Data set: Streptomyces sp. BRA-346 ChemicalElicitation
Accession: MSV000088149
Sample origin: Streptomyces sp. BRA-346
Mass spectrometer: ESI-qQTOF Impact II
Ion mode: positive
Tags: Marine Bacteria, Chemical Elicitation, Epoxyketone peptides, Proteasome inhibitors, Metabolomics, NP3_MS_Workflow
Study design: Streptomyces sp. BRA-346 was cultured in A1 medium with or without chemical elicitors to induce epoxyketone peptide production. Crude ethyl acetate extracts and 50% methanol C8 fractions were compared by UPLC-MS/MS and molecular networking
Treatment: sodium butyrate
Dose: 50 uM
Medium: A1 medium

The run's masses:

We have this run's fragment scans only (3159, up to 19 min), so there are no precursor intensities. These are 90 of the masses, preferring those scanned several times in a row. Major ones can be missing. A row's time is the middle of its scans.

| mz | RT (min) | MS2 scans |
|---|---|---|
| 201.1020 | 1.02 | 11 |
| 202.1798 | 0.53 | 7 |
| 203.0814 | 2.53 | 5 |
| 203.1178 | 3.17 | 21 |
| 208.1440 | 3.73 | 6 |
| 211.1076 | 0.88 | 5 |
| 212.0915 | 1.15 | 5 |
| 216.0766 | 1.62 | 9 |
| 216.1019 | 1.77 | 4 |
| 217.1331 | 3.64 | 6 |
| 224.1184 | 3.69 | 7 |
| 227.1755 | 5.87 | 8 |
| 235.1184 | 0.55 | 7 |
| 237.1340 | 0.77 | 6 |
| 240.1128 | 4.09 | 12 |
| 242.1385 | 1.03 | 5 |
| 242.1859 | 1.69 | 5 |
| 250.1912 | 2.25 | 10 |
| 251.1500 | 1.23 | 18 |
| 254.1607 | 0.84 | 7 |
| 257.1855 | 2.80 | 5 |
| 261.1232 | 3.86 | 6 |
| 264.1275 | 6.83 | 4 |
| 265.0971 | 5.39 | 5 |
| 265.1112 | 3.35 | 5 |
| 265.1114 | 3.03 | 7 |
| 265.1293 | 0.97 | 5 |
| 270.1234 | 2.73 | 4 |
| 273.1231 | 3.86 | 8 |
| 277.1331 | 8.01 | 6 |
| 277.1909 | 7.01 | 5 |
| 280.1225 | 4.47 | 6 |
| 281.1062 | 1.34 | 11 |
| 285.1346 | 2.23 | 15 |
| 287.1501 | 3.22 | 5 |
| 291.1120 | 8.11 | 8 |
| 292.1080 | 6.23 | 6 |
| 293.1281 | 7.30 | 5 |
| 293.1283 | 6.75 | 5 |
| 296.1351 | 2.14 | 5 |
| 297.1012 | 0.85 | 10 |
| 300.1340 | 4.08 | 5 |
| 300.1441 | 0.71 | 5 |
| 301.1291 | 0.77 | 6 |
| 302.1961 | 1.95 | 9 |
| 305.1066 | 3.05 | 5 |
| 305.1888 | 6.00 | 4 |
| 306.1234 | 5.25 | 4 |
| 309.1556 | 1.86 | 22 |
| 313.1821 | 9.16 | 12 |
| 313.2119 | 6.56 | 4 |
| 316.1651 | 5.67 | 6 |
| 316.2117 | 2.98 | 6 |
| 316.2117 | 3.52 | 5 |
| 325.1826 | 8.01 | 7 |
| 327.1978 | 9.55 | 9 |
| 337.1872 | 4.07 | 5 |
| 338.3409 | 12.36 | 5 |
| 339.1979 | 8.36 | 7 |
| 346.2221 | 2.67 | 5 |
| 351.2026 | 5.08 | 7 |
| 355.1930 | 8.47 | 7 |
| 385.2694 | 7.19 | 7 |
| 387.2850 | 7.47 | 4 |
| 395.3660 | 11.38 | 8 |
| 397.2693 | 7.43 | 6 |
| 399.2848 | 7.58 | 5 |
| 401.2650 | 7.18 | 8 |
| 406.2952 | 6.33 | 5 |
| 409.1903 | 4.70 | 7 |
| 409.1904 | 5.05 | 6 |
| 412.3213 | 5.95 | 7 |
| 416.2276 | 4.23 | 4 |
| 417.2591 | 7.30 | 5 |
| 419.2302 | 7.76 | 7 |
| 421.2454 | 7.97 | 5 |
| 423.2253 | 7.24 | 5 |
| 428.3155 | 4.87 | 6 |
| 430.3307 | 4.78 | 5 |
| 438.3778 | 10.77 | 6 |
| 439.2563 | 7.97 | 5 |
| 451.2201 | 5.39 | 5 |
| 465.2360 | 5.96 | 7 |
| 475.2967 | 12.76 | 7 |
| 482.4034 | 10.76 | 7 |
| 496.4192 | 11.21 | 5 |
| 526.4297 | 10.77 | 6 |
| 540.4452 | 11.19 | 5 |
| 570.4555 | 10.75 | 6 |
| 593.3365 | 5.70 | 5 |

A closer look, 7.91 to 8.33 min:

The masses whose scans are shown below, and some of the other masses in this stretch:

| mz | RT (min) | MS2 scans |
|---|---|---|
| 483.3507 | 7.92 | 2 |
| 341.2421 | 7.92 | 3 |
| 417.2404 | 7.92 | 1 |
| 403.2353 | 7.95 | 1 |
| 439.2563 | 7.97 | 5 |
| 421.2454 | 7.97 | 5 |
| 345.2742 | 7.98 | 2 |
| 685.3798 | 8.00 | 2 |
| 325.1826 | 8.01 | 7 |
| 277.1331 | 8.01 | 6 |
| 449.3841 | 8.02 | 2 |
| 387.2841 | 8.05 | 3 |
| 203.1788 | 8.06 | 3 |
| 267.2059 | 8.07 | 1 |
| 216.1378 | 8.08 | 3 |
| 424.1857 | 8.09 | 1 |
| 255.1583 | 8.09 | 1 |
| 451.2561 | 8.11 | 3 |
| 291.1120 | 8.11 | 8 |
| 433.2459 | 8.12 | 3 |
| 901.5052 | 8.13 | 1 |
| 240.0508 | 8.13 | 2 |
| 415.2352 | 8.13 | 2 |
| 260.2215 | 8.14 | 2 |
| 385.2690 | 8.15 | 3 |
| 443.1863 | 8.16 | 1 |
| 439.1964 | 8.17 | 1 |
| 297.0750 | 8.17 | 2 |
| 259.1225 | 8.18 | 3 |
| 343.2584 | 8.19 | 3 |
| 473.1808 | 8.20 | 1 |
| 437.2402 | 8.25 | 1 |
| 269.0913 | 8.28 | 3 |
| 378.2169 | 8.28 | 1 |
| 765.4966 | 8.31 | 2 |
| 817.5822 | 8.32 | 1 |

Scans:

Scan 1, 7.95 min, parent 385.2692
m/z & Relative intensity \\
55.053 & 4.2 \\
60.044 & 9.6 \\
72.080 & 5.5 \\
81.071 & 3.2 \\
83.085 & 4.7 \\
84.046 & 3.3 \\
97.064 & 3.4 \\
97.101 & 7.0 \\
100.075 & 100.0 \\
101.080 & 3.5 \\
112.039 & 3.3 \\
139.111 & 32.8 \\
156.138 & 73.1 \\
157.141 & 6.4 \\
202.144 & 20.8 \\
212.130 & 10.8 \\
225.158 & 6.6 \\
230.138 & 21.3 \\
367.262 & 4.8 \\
Composition C20H37N2O5+; not identified further.
Peaks:
  230.138: C11H20NO4+
  202.144: C10H20NO3+
  156.138: C9H18NO+
  139.111: C9H15O+
  100.075: C5H10NO+
  97.101: C7H13+
  83.085: C6H11+
  72.080: C4H10N+
  60.044: C2H6NO+
  55.053: C4H7+

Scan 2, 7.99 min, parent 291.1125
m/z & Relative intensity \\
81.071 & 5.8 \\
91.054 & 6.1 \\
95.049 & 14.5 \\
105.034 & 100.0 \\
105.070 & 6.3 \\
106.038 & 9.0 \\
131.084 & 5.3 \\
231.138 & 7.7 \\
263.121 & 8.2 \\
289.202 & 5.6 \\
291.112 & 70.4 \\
Ion C18H15N2O2+, likely [M+H]+ of C18H14N2O2; structure open.
Peaks:
  291.112: precursor
  105.070: C8H9+
  105.034: C7H5O+
  95.049: C6H7O+
  91.054: C7H7+

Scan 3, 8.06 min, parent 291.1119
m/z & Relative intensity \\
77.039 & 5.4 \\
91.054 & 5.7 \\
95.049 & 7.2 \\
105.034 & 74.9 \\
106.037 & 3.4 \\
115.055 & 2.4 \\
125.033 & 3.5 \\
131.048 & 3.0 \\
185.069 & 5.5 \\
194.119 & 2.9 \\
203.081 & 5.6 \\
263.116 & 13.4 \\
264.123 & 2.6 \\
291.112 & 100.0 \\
Precursor loses CO to 263.116. Small ions: 95.049 C6H7O+, 91.054 C7H7+, 77.039 C6H5+. Candidate ion formulas, none certain: C10H19N4O4S+ 0.14. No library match.

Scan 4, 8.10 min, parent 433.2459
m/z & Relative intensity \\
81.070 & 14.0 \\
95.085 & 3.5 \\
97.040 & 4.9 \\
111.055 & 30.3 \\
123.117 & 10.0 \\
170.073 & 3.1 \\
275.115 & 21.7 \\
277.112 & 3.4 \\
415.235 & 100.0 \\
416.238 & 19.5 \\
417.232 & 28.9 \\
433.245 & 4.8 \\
Precursor loses H2O to 415.235. Small ions: 123.117 C9H15+, 111.055 C5H7N2O+, 81.070 C6H9+. Candidate ion formulas, none certain: C22H38KN2O4+ 0.49. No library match.

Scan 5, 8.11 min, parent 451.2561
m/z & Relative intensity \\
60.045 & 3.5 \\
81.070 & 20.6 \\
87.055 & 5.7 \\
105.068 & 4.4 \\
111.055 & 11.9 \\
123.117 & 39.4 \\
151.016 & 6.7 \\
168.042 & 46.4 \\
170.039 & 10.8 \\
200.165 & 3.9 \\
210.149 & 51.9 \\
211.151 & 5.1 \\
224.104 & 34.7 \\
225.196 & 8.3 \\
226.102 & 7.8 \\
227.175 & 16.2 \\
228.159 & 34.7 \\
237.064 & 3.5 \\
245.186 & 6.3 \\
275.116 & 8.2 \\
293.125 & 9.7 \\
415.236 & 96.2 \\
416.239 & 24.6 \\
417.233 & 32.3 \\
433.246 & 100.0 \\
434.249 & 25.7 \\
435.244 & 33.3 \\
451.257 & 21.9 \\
Precursor loses H2O to 433.246, 2 H2O to 415.236. Small ions: 123.117 C9H15+, 111.055 C5H7N2O+, 87.055 C3H7N2O+, 81.070 C6H9+. No confident formula. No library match.

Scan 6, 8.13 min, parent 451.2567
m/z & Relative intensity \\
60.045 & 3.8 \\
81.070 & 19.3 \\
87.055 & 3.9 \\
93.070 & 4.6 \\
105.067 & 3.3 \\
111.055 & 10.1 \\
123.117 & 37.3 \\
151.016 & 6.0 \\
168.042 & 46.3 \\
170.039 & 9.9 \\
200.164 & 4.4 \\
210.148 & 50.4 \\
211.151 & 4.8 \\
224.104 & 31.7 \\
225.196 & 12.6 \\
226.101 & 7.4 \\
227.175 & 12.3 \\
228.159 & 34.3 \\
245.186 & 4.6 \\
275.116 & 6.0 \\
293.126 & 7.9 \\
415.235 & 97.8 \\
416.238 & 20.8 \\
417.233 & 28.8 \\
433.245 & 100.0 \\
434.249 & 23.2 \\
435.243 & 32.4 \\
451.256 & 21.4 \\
Precursor loses H2O to 433.245, 2 H2O to 415.235. Small ions: 123.117 C9H15+, 111.055 C5H7N2O+, 81.070 C6H9+. No confident formula. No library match.

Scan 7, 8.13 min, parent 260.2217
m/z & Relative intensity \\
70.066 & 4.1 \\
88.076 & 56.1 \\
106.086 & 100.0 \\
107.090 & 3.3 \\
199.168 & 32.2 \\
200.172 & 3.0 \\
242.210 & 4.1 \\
Likely N,N-bis(2-hydroxyethyl)decanamide, CCCCCCCCCC(=O)N(CCO)CCO (C14H29NO3, [M+H]+). Class: Fatty Acyls.
Peaks:
  242.210: C14H28NO2+
  199.168: C12H23O2+
  106.086: C4H12NO2+
  88.076: C4H10NO+
  70.066: C4H8N+
Ranked candidates for C14H29NO3 [M+H]+:
  77% N,N-bis(2-hydroxyethyl)decanamide, CCCCCCCCCC(=O)N(CCO)CCO
  23% something else

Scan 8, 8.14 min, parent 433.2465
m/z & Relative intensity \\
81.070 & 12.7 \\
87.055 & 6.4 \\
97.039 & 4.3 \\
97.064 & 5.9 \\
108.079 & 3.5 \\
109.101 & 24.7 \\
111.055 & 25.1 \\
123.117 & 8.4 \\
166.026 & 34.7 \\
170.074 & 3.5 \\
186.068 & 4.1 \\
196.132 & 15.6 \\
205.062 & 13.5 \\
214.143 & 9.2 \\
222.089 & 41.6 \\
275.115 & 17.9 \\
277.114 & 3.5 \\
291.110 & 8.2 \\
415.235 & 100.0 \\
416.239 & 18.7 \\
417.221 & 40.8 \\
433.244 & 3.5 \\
Precursor loses H2O to 415.235. Small ions: 123.117 C9H15+, 111.055 C5H7N2O+, 109.101 C8H13+, 87.055 C3H7N2O+, 81.070 C6H9+. No confident formula. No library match.

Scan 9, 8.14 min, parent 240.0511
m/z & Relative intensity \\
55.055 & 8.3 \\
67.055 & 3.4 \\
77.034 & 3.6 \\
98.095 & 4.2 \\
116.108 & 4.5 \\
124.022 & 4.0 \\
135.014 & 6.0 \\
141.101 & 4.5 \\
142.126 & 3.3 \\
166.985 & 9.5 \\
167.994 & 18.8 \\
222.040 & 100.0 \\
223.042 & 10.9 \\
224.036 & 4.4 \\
Tentatively 1-(1,3-benzothiazol-2-ylsulfanyl)-2-methylpropan-2-ol, CC(C)(O)CSc1nc2ccccc2s1 (C11H13NOS2, [M+H]+). Class: Benzothiazoles.
Peaks:
  222.040: C11H12NS2+
  167.994: C7H6NS2+
  124.022: C6H6NS+
  55.055: C4H7+
Ranked candidates for C11H13NOS2 [M+H]+:
  61% 1-(1,3-benzothiazol-2-ylsulfanyl)-2-methylpropan-2-ol, CC(C)(O)CSc1nc2ccccc2s1
  39% something else

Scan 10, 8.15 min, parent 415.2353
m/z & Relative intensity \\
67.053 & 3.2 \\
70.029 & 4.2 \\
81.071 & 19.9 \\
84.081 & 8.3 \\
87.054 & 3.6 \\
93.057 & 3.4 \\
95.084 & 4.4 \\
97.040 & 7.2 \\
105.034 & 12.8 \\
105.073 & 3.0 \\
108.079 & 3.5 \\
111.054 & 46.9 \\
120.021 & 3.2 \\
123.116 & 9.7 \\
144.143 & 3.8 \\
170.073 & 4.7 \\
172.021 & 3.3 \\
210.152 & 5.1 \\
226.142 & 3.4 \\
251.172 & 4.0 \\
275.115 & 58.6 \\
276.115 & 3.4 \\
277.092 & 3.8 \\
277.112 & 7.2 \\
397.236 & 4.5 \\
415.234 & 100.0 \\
Small ions: 123.116 C9H15+, 97.040 C4H5N2O+, 87.054 C3H7N2O+, 84.081 C5H10N+, 81.071 C6H9+, 70.029 C3H4NO+, 67.053 C5H7+. No confident formula. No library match.

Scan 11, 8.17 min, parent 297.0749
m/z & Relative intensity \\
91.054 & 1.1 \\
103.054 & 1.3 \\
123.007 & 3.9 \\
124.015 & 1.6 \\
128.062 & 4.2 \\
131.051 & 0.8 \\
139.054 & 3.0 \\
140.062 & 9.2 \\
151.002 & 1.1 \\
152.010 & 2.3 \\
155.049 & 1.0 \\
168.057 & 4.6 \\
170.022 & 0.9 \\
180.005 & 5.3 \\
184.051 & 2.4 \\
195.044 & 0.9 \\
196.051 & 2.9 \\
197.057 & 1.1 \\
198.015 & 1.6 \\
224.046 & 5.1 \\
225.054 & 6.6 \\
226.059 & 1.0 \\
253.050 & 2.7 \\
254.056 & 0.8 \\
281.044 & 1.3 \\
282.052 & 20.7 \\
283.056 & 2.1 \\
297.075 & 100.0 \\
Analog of Negletein (COc1cc2oc(-c3ccccc3)cc(=O)c2c(O)c1O); mass difference +12.0000, +C. Ion C17H13O5+, neutral C17H12O5. The formula is firmer than the structure.
Peaks:
  297.075: precursor
  282.052: C16H10O5+•
  281.044: C16H9O5+
  253.050: C15H9O4+
  224.046: C14H8O3+•
  196.051: C13H8O2+•
  168.057: C12H8O+•
  155.049: C11H7O+
  152.010: C7H4O4+•
  140.062: C11H8+•
  128.062: C10H8+•
  103.054: C8H7+

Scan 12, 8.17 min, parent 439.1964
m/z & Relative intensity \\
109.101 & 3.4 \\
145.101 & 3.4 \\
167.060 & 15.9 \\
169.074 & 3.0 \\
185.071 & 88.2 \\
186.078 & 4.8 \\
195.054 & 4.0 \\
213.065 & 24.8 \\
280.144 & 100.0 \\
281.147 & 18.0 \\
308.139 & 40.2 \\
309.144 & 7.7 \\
Ion C23H27N4O5+, likely [M+H]+ of C23H26N4O5; structure open. Class: Carboxylic acids and derivatives.
Peaks:
  308.139: C18H18N3O2+
  280.144: C17H18N3O+
  213.065: C12H9N2O2+
  195.054: C12H7N2O+
  185.071: C11H9N2O+
  167.060: C11H7N2+

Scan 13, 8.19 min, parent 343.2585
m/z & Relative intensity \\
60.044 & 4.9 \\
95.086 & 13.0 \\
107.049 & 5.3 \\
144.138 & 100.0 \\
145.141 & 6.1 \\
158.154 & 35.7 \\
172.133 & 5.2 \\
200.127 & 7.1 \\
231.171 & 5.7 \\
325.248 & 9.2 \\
Ion C18H35N2O4+, likely [M+H]+ of C18H34N2O4; structure open.
Peaks:
  325.248: C18H33N2O3+
  231.171: C11H23N2O3+
  200.127: C10H18NO3+
  172.133: C9H18NO2+
  158.154: C9H20NO+
  144.138: C8H18NO+
  107.049: C7H7O+
  95.086: C7H11+
  60.044: C2H6NO+

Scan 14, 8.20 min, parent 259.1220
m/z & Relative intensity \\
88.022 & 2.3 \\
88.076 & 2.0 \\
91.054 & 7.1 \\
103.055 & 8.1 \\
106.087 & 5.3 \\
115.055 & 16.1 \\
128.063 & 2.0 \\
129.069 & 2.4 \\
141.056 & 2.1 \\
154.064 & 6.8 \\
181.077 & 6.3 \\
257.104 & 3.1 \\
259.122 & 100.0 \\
Ion C18H15N2+, likely [M+H]+ of C18H14N2; structure open.
Peaks:
  259.122: precursor
  181.077: C12H9N2+
  129.069: C10H9+
  115.055: C9H7+
  103.055: C8H7+
  91.054: C7H7+

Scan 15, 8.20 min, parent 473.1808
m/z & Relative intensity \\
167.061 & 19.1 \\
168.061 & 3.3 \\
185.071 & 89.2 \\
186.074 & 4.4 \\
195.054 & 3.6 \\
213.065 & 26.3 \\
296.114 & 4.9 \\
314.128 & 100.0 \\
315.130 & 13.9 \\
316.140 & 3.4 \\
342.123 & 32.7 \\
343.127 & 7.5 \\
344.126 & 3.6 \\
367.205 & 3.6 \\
Ion C26H25N4O5+, likely [M+H]+ of C26H24N4O5; structure open.
Peaks:
  342.123: C21H16N3O2+
  314.128: C20H16N3O+
  213.065: C12H9N2O2+
  185.071: C11H9N2O+
  167.061: C11H7N2+
Ranked candidates for C26H24N4O5 [M+H]+:
  11% O=C(NC(Cc1ccccc1)C(=O)N1CC(O)CC1C(=O)O)c1cc2c(cn1)[nH]c1ccccc12 (in silico)
  89% something else

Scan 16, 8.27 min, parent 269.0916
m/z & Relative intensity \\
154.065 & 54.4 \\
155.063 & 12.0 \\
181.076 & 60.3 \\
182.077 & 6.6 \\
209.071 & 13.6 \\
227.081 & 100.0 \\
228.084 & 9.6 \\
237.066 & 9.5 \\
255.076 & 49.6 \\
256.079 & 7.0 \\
Ion C15H13N2O3+, likely [M+H]+ of C15H12N2O3; structure open. Class: Harmala alkaloids.
Peaks:
  255.076: C14H11N2O3+
  237.066: C14H9N2O2+
  227.081: C13H11N2O2+
  209.071: C13H9N2O+
  181.076: C12H9N2+
  154.065: C11H8N+
Ranked candidates for C15H12N2O3 [M+H]+:
  14% COC(=O)c1cc2c([nH]c3ccccc32)c(C(C)=O)n1
  9% COC(=O)c1cc2c([nH]c3ccccc32)c(C=CO)n1 (in silico)
  6% COC(=O)c1nc(C=O)c2[nH]c3ccccc3c2c1C
  71% something else

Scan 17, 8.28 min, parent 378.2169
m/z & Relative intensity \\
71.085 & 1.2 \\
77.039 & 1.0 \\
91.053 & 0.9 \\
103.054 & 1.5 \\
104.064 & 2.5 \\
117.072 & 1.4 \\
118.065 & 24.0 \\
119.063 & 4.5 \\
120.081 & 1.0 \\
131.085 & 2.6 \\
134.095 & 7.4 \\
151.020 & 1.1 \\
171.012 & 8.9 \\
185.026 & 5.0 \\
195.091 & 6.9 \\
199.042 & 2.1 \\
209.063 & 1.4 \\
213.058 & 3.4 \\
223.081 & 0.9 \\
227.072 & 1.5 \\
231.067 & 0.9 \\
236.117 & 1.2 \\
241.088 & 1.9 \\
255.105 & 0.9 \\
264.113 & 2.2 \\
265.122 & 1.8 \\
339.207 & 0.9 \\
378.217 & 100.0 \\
Best ion formula, uncertain: C23H28N3O2+.
Peaks:
  378.217: precursor
  265.122: C18H17O2+
  264.113: C16H14N3O+
  195.091: C13H11N2+
  131.085: C10H11+
  120.081: C8H10N+
  118.065: C8H8N+
  103.054: C8H7+
  77.039: C6H5+
  71.085: C5H11+

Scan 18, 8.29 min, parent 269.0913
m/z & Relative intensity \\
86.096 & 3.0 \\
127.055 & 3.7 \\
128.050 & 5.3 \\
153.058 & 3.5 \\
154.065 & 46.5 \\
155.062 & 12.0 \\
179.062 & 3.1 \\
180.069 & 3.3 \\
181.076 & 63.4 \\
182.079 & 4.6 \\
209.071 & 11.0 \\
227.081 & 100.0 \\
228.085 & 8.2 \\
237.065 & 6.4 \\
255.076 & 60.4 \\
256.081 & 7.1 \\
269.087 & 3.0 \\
Ion C15H13N2O3+, likely [M+H]+ of C15H12N2O3; structure open. Class: Harmala alkaloids.
Peaks:
  255.076: C14H11N2O3+
  237.065: C14H9N2O2+
  227.081: C13H11N2O2+
  209.071: C13H9N2O+
  181.076: C12H9N2+
  154.065: C11H8N+
Ranked candidates for C15H12N2O3 [M+H]+:
  14% COC(=O)c1cc2c([nH]c3ccccc32)c(C(C)=O)n1
  9% COC(=O)c1cc2c([nH]c3ccccc32)c(C=CO)n1 (in silico)
  6% COC(=O)c1nc(C=O)c2[nH]c3ccccc3c2c1C
  71% something else

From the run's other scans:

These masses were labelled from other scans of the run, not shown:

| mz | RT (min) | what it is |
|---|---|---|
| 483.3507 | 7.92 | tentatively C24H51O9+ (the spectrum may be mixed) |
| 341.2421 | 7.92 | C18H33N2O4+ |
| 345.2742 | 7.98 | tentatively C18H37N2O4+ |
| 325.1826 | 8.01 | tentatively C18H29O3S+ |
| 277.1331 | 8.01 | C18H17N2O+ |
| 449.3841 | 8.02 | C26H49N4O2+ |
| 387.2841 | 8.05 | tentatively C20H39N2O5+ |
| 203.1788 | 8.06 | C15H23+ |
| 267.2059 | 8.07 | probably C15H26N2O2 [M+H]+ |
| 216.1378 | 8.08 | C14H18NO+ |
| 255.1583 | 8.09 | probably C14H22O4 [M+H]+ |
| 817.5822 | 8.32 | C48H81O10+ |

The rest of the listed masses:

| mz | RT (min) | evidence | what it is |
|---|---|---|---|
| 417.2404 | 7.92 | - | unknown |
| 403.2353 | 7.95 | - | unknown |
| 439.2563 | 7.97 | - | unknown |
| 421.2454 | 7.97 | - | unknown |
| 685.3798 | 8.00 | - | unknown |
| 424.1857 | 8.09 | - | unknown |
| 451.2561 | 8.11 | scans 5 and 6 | unknown |
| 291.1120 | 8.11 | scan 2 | probably C18H14N2O2 [M+H]+ |
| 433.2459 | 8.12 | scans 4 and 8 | unknown |
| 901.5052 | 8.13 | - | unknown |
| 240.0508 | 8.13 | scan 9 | tentatively 1-(1,3-benzothiazol-2-ylsulfanyl)-2-methylpropan-2-ol, C11H13NOS2 [M+H]+, usually a lab contaminant |
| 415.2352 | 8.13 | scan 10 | unknown |
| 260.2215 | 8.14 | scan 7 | likely N,N-bis(2-hydroxyethyl)decanamide, C14H29NO3 [M+H]+, usually a lab contaminant |
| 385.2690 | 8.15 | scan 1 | C20H37N2O5+ |
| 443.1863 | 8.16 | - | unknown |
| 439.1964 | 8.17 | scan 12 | probably C23H26N4O5 [M+H]+ |
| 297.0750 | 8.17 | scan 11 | C17H13O5+ |
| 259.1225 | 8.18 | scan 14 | probably C18H14N2 [M+H]+ |
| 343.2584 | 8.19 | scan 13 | probably C18H34N2O4 [M+H]+ |
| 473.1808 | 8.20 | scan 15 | probably C26H24N4O5 [M+H]+ |
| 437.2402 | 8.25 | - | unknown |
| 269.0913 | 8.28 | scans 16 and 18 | probably C15H12N2O3 [M+H]+ |
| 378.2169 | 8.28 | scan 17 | tentatively C23H28N3O2+ |
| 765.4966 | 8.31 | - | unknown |